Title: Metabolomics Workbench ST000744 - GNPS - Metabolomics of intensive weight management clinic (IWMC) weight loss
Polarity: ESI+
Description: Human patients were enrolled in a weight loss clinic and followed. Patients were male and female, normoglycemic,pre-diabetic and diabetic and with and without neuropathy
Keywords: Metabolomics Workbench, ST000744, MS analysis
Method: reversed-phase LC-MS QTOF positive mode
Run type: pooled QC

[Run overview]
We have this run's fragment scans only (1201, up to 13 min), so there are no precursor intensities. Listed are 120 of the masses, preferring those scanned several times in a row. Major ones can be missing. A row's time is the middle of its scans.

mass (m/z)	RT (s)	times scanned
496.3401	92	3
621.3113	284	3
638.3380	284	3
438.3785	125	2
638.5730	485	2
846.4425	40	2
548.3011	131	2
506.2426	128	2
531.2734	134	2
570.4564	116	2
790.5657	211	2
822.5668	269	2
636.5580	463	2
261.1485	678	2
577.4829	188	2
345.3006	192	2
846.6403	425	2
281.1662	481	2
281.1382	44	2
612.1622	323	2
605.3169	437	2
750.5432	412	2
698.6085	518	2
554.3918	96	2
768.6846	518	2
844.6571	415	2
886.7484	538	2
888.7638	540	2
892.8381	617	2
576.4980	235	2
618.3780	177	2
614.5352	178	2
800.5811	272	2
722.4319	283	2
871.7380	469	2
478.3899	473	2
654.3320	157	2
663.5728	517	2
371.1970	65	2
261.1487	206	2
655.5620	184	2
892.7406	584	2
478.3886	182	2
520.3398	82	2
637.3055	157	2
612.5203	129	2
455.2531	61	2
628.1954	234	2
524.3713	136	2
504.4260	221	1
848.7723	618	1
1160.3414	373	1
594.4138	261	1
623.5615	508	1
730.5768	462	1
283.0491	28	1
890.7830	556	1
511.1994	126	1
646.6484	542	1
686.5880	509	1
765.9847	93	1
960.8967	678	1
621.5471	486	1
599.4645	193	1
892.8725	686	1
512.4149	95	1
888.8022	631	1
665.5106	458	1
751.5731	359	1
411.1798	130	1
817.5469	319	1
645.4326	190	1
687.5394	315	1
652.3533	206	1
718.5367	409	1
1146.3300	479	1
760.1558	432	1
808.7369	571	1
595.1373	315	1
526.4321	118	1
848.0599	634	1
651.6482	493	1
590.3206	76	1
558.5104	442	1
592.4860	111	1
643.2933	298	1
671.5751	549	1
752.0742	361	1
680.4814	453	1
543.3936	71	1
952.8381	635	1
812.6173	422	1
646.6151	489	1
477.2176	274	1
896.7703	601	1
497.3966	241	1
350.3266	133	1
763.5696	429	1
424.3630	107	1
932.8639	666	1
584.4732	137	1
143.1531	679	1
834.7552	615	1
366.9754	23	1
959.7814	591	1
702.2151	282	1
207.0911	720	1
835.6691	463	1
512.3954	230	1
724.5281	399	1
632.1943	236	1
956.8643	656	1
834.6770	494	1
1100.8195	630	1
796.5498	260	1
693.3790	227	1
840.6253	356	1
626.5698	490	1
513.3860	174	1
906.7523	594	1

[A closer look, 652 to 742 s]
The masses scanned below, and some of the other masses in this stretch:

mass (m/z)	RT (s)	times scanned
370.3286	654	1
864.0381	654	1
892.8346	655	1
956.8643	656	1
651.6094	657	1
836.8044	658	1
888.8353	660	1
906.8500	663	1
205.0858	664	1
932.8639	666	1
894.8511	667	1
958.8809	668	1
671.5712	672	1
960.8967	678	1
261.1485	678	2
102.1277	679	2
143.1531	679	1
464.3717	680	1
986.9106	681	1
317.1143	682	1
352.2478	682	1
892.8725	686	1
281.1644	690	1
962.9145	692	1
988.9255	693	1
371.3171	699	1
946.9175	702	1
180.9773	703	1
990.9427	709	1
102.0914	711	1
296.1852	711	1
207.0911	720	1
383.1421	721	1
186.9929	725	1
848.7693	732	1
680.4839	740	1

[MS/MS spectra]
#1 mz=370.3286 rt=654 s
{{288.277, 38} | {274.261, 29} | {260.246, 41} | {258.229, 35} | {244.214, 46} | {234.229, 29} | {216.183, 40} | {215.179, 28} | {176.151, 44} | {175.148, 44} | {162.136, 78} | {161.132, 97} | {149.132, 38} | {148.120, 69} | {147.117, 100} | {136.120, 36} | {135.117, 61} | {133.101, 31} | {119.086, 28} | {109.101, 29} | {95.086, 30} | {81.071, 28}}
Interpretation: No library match. No formula scored well. By mass alone: 161.132 C12H17+, 149.132 C11H17+, 147.117 C11H15+, 135.117 C10H15+, 133.101 C10H13+, 119.086 C9H11+, 109.101 C8H13+, 95.086 C7H11+, 81.071 C6H9+.

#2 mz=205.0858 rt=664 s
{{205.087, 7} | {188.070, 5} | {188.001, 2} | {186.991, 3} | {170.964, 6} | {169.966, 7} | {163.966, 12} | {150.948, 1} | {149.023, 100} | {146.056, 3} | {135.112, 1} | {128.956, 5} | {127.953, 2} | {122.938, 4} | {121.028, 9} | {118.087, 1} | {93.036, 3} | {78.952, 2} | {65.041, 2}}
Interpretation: Likely Monobutyl phthalate, CCCCOC(=O)c1ccccc1C(=O)O or a close isomer (C12H14O4, [M+H-H2O]+). Confidence 0.83. Class: Benzene and substituted derivatives.
Fragment ions: 121.028 C7H5O2+ (C5H8O lost); 149.023 C8H5O3+ (C4H8 lost); 205.087 C12H13O3+ (precursor)
Structure candidates for C12H14O4 [M+H-H2O]+, most likely first: Monobutyl phthalate, CCCCOC(=O)c1ccccc1C(=O)O: 39%; none of these: 61%

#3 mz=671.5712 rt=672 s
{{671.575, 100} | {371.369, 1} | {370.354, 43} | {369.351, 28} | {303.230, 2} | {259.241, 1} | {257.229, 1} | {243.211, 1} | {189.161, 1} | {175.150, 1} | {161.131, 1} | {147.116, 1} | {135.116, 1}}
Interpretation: Tentatively the lipid CE 18:2 (C45H76O2, [M+Na]+). Confidence 0.54.

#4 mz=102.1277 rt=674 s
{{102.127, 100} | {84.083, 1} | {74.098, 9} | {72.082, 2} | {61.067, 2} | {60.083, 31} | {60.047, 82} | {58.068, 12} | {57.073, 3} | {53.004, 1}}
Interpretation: Best ion formula, uncertain: C6H16N+. Some main peaks are unassigned, so the spectrum may be mixed.

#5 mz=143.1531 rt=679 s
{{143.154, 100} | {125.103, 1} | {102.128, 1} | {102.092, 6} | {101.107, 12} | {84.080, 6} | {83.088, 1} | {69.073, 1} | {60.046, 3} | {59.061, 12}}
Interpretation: C8H19N2+; most likely C8H18N2 as [M+H]+. No structure assigned. Confidence 0.87. Class: Organonitrogen compounds.
Fragment ions: 59.061 C2H7N2+ (C6H12 lost); 84.080 C5H10N+ (C3H9N lost); 101.107 C5H13N2+ (C3H6 lost); 102.128 C6H16N+ (C2H3N lost); 143.154 C8H19N2+ (precursor)
Structure candidates for C8H18N2 [M+H]+, most likely first: N,N'-di(propan-2-yl)ethene-1,2-diamine, CC(C)NC=CNC(C)C: 6%; N,N'-di(propan-2-yl)ethanimidamide, CC(=NC(C)C)NC(C)C: 6%; none of these: 88%

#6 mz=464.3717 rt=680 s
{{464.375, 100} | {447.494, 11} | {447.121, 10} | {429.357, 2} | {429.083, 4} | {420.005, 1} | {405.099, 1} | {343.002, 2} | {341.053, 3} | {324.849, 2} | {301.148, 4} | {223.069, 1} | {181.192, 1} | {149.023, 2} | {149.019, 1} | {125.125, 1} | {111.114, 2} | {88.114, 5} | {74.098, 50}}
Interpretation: Best ion formula, uncertain: C28H50NO4+. A better scan would help confirm this.

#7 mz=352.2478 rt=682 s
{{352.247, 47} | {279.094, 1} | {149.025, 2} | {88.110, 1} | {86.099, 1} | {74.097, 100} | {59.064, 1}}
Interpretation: Ion formula C20H34NO4+; adduct and structure open. A better scan would help confirm this. Confidence 0.95.
Fragment ions: 74.097 C4H12N+; 352.247 C20H34NO4+ (precursor)

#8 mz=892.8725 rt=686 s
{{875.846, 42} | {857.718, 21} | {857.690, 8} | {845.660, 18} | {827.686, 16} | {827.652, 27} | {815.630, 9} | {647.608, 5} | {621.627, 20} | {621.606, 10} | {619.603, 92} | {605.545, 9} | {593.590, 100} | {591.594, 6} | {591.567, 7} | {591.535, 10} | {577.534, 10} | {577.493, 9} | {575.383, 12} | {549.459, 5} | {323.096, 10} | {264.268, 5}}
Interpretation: Best ion formula, uncertain: C57H114NO5+. A better scan would help confirm this.

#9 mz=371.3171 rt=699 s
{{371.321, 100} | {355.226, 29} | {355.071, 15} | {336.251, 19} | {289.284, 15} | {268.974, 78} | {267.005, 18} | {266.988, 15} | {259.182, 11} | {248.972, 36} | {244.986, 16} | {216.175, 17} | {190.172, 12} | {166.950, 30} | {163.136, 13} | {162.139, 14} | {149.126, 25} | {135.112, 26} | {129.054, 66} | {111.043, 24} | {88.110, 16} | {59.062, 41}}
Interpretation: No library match. No formula scored well. By mass alone: 135.112 C5H15N2O2+.

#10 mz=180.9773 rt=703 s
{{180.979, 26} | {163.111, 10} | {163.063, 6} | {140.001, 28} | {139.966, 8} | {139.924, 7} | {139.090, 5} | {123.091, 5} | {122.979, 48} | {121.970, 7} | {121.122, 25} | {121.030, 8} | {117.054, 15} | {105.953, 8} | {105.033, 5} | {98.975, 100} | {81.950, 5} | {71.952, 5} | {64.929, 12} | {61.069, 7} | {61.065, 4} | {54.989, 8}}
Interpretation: Likely inorganic or metal-containing ion. Confidence 0.80.

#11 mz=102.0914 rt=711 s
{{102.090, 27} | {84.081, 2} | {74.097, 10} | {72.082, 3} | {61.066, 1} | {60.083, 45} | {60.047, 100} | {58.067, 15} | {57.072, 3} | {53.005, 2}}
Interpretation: Best ion formula, uncertain: C5H12NO+.

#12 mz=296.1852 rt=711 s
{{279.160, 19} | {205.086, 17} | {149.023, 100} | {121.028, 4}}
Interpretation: Likely Dibutyl phthalate, CCCCOC(=O)c1ccccc1C(=O)OCCCC or a close isomer (C16H22O4, [M+NH4]+). Confidence 0.90. Class: Benzene and substituted derivatives.
Fragment ions: 149.023 C8H5O3+; 279.160 C16H23O4+ (NH3 lost)
Structure candidates for C16H22O4 [M+NH4]+, most likely first: Dibutyl phthalate, CCCCOC(=O)c1ccccc1C(=O)OCCCC: 45%; Diisobutyl phthalate, CC(C)COC(=O)c1ccccc1C(=O)OCC(C)C: 3%; none of these: 52%

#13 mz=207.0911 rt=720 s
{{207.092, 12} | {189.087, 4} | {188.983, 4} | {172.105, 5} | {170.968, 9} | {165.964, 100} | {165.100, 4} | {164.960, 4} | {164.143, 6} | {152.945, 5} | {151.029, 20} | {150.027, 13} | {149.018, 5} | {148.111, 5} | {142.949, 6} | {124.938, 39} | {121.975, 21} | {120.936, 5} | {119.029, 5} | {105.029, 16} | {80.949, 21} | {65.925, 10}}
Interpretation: Probably not a sample metabolite as such: calcium adduct ion, CaC8H18NONa+. Confidence 0.67.

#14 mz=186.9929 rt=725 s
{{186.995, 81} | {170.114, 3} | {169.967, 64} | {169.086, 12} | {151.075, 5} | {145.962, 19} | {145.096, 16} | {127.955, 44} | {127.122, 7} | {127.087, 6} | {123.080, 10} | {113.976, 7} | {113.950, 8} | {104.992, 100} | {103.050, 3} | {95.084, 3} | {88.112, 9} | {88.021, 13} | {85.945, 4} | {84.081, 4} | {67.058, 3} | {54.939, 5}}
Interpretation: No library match. No formula scored well.

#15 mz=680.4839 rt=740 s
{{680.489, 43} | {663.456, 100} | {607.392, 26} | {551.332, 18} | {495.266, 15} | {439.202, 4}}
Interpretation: Likely Tris(2,4-di-tert-butylphenyl)phosphate, CC(C)(C)c1ccc(OP(=O)(Oc2ccc(C(C)(C)C)cc2C(C)(C)C)Oc2ccc(C(C)(C)C)cc2C(C)(C)C)c(C(C)(C)C)c1 or a close isomer (C42H63O4P, [M+NH4]+). Confidence 0.75. Class: Organic phosphoric acids and derivatives.
Fragment ions: 495.266 C30H40O4P+; 607.392 C38H56O4P+ (C4H11N lost); 663.456 C42H64O4P+ (NH3 lost)
Structure candidates for C42H63O4P [M+NH4]+, most likely first: Tris(2,4-di-tert-butylphenyl)phosphate, CC(C)(C)c1ccc(OP(=O)(Oc2ccc(C(C)(C)C)cc2C(C)(C)C)Oc2ccc(C(C)(C)C)cc2C(C)(C)C)c(C(C)(C)C)c1: 36%; none of these: 64%

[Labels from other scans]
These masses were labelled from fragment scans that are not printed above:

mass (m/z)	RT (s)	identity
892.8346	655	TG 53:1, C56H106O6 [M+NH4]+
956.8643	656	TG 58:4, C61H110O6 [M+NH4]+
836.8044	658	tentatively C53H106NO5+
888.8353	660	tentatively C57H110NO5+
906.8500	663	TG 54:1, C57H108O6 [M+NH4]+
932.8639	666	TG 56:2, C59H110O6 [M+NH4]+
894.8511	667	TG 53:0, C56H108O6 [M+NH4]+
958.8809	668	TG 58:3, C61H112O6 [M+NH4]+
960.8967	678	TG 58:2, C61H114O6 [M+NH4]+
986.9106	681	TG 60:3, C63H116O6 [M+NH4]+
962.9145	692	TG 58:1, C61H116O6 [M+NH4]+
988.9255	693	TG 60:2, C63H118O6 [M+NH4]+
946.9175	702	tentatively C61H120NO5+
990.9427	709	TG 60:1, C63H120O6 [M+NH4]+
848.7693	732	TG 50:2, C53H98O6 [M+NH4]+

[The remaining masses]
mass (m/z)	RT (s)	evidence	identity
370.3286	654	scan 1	unassigned
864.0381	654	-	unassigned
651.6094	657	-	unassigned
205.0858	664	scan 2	likely Monobutyl phthalate or an isomer, C12H14O4 [M+H-H2O]+, usually a lab contaminant
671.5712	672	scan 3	tentatively CE 18:2, C45H76O2 [M+Na]+
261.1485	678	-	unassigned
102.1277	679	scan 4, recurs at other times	tentatively C6H16N+ (the spectrum may be mixed) (perhaps background, or a peak's tail)
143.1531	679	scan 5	probably C8H18N2 [M+H]+
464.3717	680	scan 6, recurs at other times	tentatively C28H50NO4+ (perhaps background, or a peak's tail)
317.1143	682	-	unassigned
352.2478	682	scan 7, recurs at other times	probably C20H34NO4+ (perhaps background, or a peak's tail)
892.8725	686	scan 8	tentatively C57H114NO5+
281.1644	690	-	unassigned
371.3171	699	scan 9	unassigned
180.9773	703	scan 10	probably an inorganic or metal-containing ion
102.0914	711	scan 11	tentatively C5H12NO+
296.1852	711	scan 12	likely Dibutyl phthalate or an isomer, C16H22O4 [M+NH4]+, usually a lab contaminant
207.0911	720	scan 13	probably a calcium adduct ion
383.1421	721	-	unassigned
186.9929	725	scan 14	unassigned
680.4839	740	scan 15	likely Tris(2,4-di-tert-butylphenyl)phosphate or an isomer, C42H63O4P [M+NH4]+, usually a lab contaminant